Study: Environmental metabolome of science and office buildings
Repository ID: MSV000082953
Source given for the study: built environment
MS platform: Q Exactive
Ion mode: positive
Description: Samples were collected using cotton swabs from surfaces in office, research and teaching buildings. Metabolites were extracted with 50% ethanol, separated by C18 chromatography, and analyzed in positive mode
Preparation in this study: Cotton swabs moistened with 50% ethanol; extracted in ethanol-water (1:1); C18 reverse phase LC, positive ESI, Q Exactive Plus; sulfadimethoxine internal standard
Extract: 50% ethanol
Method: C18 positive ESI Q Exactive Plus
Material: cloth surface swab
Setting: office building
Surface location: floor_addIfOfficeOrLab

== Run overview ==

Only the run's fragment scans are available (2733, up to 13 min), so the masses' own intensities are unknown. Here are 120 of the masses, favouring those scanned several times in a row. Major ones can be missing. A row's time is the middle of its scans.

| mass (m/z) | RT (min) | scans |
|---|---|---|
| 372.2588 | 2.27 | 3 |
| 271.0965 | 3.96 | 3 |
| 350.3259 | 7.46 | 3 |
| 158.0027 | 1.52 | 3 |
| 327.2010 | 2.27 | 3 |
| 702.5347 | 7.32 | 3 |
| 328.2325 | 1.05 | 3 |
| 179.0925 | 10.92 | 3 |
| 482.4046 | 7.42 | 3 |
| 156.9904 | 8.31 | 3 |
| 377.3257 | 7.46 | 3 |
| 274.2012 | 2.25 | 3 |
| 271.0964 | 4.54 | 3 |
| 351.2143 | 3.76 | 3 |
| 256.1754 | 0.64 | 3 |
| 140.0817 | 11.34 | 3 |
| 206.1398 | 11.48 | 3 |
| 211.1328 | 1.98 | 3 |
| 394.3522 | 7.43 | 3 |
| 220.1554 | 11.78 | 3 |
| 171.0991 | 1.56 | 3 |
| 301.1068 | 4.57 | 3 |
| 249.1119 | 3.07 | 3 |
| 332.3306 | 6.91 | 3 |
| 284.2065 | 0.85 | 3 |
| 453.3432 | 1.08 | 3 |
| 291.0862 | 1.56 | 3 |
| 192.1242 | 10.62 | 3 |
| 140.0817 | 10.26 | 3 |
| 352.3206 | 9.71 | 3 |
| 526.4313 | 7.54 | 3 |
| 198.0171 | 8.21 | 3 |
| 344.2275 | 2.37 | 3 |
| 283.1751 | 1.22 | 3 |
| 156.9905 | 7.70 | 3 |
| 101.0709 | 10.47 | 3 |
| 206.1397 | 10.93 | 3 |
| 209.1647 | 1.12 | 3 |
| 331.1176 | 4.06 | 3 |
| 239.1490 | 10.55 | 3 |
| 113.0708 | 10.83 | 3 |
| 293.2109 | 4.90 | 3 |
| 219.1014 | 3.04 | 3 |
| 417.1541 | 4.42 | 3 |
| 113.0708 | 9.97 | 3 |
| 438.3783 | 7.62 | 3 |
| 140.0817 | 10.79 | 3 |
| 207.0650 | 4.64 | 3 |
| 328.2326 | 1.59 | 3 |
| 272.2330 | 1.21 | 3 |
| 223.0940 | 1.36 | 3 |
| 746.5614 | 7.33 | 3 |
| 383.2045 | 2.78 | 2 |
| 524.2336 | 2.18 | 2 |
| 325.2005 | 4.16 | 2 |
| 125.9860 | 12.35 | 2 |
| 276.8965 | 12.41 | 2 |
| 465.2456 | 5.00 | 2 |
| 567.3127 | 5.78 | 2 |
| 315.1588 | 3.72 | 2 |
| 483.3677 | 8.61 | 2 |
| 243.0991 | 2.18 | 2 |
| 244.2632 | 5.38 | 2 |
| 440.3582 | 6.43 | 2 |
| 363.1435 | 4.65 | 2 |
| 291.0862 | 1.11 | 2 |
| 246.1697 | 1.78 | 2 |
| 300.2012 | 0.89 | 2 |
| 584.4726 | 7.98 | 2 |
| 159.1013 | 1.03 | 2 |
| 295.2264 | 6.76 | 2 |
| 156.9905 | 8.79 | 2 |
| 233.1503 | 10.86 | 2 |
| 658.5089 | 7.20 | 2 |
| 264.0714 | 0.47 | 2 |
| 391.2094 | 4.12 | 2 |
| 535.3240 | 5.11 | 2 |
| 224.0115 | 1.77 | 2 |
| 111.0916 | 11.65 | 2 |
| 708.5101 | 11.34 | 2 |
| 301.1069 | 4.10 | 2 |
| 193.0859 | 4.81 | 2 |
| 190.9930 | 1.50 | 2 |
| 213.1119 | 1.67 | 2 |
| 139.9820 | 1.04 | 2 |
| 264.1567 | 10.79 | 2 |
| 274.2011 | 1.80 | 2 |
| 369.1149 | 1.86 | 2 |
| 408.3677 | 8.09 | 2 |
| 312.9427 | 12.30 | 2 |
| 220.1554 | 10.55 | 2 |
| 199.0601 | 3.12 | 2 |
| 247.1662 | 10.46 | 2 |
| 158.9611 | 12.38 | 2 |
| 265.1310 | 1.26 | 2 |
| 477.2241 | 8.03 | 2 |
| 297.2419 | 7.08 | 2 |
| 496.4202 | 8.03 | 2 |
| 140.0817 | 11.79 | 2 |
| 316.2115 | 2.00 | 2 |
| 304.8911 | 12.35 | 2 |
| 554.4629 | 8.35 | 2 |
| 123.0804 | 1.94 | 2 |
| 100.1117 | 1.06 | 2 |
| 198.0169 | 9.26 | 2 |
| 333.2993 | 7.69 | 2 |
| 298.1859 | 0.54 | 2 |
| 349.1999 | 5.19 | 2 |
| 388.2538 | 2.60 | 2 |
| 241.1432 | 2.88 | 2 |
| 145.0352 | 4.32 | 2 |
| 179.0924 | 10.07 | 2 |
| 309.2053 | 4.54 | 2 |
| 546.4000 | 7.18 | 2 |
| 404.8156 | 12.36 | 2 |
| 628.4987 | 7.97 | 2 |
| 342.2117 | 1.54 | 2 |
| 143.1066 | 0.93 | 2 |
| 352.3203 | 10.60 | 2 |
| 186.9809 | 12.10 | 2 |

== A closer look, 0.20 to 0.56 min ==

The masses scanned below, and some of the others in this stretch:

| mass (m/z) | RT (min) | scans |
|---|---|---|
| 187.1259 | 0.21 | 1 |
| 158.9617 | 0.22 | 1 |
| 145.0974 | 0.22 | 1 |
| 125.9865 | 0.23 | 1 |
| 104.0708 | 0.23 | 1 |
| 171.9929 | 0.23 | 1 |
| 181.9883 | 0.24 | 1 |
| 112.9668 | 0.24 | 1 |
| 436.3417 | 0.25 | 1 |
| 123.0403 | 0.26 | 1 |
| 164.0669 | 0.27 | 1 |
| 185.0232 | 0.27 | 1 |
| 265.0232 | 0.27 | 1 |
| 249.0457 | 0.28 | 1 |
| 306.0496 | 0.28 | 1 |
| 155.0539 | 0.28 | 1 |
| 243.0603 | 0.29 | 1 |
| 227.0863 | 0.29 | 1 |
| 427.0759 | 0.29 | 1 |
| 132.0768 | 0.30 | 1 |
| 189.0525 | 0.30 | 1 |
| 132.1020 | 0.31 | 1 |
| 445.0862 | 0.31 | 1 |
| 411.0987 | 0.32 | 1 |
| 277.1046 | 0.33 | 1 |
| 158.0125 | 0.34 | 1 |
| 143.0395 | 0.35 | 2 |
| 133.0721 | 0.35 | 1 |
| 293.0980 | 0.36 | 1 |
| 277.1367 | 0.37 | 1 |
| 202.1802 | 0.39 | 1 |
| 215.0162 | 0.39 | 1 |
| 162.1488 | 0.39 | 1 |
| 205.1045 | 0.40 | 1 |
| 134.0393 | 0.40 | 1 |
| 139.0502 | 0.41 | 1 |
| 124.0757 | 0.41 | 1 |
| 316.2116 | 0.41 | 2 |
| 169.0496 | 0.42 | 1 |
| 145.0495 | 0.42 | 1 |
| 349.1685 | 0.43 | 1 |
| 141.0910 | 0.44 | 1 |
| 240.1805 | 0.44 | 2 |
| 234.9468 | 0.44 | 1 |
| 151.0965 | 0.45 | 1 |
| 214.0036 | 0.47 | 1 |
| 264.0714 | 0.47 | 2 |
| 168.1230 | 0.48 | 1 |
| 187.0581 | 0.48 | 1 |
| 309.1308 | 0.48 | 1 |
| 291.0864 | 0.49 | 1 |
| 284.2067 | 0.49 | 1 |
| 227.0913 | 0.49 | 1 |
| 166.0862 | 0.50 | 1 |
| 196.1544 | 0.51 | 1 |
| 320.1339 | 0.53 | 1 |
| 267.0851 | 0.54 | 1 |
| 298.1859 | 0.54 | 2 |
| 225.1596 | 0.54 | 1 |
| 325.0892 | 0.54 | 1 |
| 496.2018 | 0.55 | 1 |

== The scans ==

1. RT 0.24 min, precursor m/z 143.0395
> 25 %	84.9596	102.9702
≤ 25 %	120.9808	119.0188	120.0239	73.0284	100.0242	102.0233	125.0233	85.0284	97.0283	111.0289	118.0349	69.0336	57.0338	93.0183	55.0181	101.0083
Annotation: Low-mass fragments fit 69.0336 C4H5O+.

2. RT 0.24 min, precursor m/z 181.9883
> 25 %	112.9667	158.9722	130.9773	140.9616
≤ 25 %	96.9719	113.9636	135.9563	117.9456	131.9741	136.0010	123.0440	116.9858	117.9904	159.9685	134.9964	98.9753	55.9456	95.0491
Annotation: Reads as inorganic or metal-containing ion. A better scan would help confirm this.

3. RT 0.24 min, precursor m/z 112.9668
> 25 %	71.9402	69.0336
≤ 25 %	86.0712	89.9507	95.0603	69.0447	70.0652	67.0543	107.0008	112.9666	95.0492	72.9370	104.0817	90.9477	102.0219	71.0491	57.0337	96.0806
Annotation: No annotation.

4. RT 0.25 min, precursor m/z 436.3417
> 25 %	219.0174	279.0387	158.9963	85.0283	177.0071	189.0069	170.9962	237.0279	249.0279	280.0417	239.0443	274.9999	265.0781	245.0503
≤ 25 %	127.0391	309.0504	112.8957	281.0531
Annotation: Low-mass fragments fit 127.0391 C6H7O3+, 85.0283 C4H5O2+.

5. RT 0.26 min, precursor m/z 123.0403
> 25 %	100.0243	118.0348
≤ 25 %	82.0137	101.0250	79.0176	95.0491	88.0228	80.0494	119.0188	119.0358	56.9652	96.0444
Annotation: Reads as magnesium adduct ion (MgC4H7N2O+).

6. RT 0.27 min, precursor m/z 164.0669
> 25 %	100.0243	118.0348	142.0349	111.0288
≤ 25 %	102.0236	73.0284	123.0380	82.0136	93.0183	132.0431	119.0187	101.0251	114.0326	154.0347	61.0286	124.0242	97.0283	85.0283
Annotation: Low-mass fragments fit 97.0283 C5H5O2+, 85.0283 C4H5O2+, 73.0284 C3H5O2+, 61.0286 C2H5O2+.

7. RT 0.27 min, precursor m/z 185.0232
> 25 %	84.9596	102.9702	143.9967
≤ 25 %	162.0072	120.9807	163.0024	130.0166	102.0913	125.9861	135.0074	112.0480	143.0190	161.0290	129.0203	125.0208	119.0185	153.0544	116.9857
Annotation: Reads as calcium adduct ion (CaC5H9N2O3+).

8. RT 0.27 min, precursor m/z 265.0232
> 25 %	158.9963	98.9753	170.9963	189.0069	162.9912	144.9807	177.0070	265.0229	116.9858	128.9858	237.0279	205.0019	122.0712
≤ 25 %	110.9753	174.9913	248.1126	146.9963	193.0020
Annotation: Reads as calcium adduct ion (CaC7H13O8+).

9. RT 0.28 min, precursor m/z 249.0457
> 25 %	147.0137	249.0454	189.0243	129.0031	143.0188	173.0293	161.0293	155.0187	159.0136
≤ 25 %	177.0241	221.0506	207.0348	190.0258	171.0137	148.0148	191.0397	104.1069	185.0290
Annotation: Precursor loses CO to 221.0506, C2H2O to 207.0348, C2H4O2 to 189.0243.

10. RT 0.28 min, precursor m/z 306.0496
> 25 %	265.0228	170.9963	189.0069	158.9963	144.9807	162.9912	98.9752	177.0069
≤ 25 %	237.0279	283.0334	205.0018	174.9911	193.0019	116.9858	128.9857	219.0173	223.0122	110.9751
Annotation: Reads as metal adduct ion.

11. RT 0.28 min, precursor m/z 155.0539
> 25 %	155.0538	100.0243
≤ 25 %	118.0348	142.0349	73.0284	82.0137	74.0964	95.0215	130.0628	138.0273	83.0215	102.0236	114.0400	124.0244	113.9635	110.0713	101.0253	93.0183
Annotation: C3H8N4NaO2+; most likely C3H8N4O2 as [M+Na]+. No structure assigned.
Possible structures for C3H8N4O2 [M+Na]+ (probability): methylenediurea, NC(=O)NCNC(N)=O (0.42); other (0.58)
Annotated peaks: 95.0215 C2H4N2NaO+ loss of CH4N2O; 138.0273 C3H5N3NaO2+ loss of NH3; 155.0538 C3H8N4NaO2+ (precursor)

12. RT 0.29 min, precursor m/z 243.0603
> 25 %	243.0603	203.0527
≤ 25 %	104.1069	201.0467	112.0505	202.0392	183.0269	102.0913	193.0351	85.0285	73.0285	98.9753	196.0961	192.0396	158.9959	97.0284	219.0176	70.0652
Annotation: Low-mass fragments fit 112.0505 C4H6N3O+, 97.0284 C5H5O2+, 85.0285 C4H5O2+, 73.0285 C3H5O2+, 70.0652 C4H8N+.

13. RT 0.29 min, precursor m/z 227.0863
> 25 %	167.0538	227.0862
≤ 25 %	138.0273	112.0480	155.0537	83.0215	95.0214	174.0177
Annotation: Reads as siloxane background ion.

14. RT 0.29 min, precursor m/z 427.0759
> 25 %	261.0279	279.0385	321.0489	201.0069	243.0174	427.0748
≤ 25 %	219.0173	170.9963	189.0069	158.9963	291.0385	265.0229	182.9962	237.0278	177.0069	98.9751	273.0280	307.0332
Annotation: Reads as metal adduct ion.

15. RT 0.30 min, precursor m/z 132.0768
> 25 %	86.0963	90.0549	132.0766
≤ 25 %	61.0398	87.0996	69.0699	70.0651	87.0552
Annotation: Likely Creatine, CN(CC(=O)O)C(=N)N (C4H9N3O2, [M+H]+).

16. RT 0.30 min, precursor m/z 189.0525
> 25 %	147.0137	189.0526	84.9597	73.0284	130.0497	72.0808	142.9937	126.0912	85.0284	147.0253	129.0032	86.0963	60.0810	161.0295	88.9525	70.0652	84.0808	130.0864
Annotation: Low-mass fragments fit 85.0284 C4H5O2+, 84.0808 C5H10N+, 73.0284 C3H5O2+, 72.0808 C4H10N+, 70.0652 C4H8N+, 60.0810 C3H10N+. Commonly read as 85.0284 (the acylcarnitine marker), 84.0808 (lysine or pipecolate immonium), 70.0652 (proline immonium), though other structures fit.

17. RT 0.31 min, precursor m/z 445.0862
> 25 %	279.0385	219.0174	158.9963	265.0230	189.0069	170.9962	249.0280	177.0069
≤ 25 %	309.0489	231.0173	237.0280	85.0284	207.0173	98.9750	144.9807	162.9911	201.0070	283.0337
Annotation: Precursor loses C6H12O6 to 265.0230. Low-mass fragments fit 85.0284 C4H5O2+.

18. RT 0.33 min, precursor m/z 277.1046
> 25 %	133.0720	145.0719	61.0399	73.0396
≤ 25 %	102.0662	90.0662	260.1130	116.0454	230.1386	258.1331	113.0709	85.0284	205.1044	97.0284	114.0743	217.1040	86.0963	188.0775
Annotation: Low-mass fragments fit 113.0709 C5H9N2O+, 102.0662 C3H8N3O+, 97.0284 C5H5O2+, 86.0963 C5H12N+, 85.0284 C4H5O2+, 73.0396 C2H5N2O+. Candidate ion formulas, none certain: C11H13N6O3+, score 0.12.

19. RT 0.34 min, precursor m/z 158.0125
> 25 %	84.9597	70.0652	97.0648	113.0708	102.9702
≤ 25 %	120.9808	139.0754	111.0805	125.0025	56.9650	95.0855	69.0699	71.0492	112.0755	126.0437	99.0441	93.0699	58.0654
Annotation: Reads as inorganic or metal-containing ion. A better scan would help confirm this.

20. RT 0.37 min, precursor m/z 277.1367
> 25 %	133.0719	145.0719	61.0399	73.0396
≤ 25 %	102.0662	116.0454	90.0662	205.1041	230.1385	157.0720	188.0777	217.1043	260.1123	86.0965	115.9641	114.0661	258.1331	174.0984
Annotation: C7H17N8O4+; most likely C7H16N8O4 as [M+H]+. No structure assigned.
Possible structures for C7H16N8O4 [M+H]+ (probability): Trimethylenetetraurea, NC(=O)NCNC(=O)NCNC(=O)NCNC(N)=O (0.13); NC(=O)NCN(CN(CNC(N)=O)C(N)=O)C(N)=O (in silico) (0.04); other (0.83)
Annotated peaks: 73.0396 C2H5N2O+; 102.0662 C3H8N3O+; 114.0661 C4H8N3O+; 116.0454 C3H6N3O2+; 145.0719 C4H9N4O2+; 157.0720 C5H9N4O2+; 174.0984 C5H12N5O2+; 188.0777 C5H10N5O3+ loss of C2H7N3O; 217.1043 C6H13N6O3+ loss of CH4N2O

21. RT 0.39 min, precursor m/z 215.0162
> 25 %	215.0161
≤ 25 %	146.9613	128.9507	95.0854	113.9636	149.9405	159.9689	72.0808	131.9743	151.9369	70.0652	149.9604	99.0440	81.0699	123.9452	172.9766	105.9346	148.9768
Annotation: Reads as inorganic or metal-containing ion.

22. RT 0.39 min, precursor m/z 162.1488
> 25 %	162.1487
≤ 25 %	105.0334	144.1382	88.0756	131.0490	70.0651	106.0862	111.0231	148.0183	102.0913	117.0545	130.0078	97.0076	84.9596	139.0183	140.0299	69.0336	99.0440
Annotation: Best ion formula, uncertain: C8H20NO2+.

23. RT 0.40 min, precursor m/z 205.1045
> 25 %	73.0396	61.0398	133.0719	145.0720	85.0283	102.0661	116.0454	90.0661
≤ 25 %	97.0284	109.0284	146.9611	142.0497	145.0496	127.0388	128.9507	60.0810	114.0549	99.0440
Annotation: Low-mass fragments fit 145.0496 C6H9O4+, 102.0661 C3H8N3O+, 73.0396 C2H5N2O+, 60.0810 C3H10N+.

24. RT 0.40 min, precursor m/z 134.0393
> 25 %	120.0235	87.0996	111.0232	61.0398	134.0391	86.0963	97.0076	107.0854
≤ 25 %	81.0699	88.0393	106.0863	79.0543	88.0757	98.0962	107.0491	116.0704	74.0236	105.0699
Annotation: Unassigned.

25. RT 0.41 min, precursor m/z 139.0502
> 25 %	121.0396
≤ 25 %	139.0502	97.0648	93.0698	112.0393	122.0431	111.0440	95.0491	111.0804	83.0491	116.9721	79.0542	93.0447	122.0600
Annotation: Tentatively Urocanic acid, O=C(O)C=Cc1cnc[nH]1 (C6H6N2O2, [M+H]+).
Possible structures for C6H6N2O2 [M+H]+ (probability): Urocanic acid, O=C(O)C=Cc1cnc[nH]1 (0.64); other (0.36)
Annotated peaks: 112.0393 C5H6NO2+ loss of HCN; 121.0396 C6H5N2O+ loss of H2O; 139.0502 C6H7N2O2+ (precursor)

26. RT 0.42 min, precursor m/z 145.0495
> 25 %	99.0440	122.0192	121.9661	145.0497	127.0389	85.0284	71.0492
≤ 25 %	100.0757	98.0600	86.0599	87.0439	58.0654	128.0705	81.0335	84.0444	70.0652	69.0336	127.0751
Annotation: The ion is C6H9O4+.

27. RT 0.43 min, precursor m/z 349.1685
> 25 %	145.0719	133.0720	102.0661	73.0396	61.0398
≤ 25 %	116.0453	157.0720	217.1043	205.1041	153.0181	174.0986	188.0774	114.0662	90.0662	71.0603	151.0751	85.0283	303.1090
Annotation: C9H21N10O5+; most likely C9H20N10O5 as [M+H]+. No structure assigned.
Annotated peaks: 71.0603 C3H7N2+; 73.0396 C2H5N2O+; 102.0661 C3H8N3O+; 114.0662 C4H8N3O+; 116.0453 C3H6N3O2+; 145.0719 C4H9N4O2+; 157.0720 C5H9N4O2+; 174.0986 C5H12N5O2+; 188.0774 C5H10N5O3+; 217.1043 C6H13N6O3+

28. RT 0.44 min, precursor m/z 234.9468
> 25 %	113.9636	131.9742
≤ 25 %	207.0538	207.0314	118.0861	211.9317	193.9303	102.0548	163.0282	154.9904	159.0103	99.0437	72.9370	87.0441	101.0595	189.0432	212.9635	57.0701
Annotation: Reads as inorganic or metal-containing ion.

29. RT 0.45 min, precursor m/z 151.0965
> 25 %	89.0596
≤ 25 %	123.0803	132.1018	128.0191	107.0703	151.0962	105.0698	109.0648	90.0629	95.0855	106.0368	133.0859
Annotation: Likely Triethylene glycol, OCCOCCOCCO (C6H14O4, [M+H]+). Likely class: Organooxygen compounds.
Possible structures for C6H14O4 [M+H]+ (probability): Triethylene glycol, OCCOCCOCCO (0.79); other (0.21)
Annotated peaks: 89.0596 C4H9O2+ from *CCOCCO; 107.0703 C4H11O3+ loss of C2H4O; 151.0962 C6H15O4+ (precursor)

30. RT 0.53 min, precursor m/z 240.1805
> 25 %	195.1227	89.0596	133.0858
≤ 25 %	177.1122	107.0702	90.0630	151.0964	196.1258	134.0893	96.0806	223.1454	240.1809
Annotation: Likely 3,6,9,12-Tetraoxatetradecan-1-ol, CCOCCOCCOCCOCCO (C10H22O5, [M+NH4]+).
Possible structures for C10H22O5 [M+NH4]+ (probability): 3,6,9,12-Tetraoxatetradecan-1-ol, CCOCCOCCOCCOCCO (0.73); other (0.27)
Annotated peaks: 89.0596 C4H9O2+; 107.0702 C4H11O3+ from *OCCOCCO; 151.0964 C6H15O4+ from *OCCOCCOCCO; 177.1122 C8H17O4+; 195.1227 C8H19O5+ loss of C2H7N; 240.1809 C10H26NO5+ (precursor)

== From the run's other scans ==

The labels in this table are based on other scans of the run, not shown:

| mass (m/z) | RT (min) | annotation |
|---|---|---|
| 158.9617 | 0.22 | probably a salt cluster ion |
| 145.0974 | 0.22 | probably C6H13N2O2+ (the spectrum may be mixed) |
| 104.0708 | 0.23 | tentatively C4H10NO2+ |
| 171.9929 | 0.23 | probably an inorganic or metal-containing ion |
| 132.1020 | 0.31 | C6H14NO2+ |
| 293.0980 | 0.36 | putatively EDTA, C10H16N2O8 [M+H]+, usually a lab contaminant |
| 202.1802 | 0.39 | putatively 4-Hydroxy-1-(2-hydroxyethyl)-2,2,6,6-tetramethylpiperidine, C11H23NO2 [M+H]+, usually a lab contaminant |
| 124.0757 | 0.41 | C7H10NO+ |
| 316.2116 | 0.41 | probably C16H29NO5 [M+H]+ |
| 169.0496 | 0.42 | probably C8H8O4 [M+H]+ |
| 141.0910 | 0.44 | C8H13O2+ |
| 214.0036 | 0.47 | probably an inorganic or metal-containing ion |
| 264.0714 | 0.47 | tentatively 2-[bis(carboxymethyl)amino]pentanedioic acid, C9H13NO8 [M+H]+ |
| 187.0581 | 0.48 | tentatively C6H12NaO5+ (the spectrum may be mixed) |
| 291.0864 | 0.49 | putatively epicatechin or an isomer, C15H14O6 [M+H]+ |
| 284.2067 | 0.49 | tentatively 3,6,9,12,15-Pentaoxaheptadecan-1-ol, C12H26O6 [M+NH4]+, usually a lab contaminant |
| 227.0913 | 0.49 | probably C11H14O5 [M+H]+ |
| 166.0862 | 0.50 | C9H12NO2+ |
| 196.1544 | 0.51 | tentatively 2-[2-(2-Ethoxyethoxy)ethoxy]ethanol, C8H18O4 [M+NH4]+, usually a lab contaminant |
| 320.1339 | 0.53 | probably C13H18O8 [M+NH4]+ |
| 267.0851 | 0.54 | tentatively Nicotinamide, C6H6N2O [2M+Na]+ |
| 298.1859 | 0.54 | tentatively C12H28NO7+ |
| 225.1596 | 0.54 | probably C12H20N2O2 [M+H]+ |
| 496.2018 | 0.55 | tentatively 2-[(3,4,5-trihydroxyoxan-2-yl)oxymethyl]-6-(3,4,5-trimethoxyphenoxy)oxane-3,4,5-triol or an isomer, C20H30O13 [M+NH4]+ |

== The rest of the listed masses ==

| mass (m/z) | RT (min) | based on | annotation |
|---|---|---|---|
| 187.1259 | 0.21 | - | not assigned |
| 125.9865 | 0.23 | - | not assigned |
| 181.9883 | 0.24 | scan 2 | probably an inorganic or metal-containing ion |
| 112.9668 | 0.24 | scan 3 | not assigned |
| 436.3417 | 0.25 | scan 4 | not assigned |
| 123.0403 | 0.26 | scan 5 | probably a magnesium adduct ion |
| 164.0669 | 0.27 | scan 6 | not assigned |
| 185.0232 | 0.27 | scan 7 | probably a calcium adduct ion |
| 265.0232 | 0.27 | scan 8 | probably a calcium adduct ion |
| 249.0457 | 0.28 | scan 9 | not assigned |
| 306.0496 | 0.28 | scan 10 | probably a metal adduct ion |
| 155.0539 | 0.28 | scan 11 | probably C3H8N4O2 [M+Na]+ |
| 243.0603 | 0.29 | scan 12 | not assigned |
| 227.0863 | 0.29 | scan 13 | probably a siloxane background ion |
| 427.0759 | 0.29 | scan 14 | probably a metal adduct ion |
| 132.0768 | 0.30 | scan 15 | likely Creatine, C4H9N3O2 [M+H]+ |
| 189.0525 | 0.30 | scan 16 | not assigned |
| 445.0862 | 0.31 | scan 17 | not assigned |
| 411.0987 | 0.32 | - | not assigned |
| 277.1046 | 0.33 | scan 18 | not assigned |
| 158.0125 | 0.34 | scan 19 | probably an inorganic or metal-containing ion |
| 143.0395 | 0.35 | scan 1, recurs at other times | not assigned (perhaps background, or a peak's tail) |
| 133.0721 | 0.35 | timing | probably [M+H]+ of the molecule that gives 155.0539 (C3H8N4O2) |
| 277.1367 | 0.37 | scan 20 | probably C7H16N8O4 [M+H]+ |
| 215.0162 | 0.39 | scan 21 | probably an inorganic or metal-containing ion |
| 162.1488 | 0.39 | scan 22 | tentatively C8H20NO2+ |
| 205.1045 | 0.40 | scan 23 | not assigned |
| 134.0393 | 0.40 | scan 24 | not assigned |
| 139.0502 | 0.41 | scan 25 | tentatively Urocanic acid, C6H6N2O2 [M+H]+ |
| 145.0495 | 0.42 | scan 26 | probably C6H9O4+ |
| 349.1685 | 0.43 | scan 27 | probably C9H20N10O5 [M+H]+ |
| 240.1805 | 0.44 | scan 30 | likely 3,6,9,12-Tetraoxatetradecan-1-ol, C10H22O5 [M+NH4]+, usually a lab contaminant |
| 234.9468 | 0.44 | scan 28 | probably an inorganic or metal-containing ion |
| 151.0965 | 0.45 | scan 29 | likely Triethylene glycol, C6H14O4 [M+H]+, usually a lab contaminant |
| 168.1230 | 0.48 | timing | probably [M+NH4]+ of the molecule that gives 151.0965 (likely Triethylene glycol), usually a lab contaminant |
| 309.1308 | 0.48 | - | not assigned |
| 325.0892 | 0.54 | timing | probably [M+Na]+ of the molecule that gives 320.1339 (C13H18O8) |

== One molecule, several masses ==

- At 0.28 min, 2 masses probably come from one molecule, C3H8N4O2: 155.0539 [M+Na]+ and 133.0721 [M+H]+.
- At 0.45 min, 2 masses probably come from one molecule, likely Triethylene glycol (C6H14O4), usually a lab contaminant: 151.0965 [M+H]+ and 168.1230 [M+NH4]+.
- At 0.53 min, 2 masses probably come from one molecule, C13H18O8: 320.1339 [M+NH4]+ and 325.0892 [M+Na]+.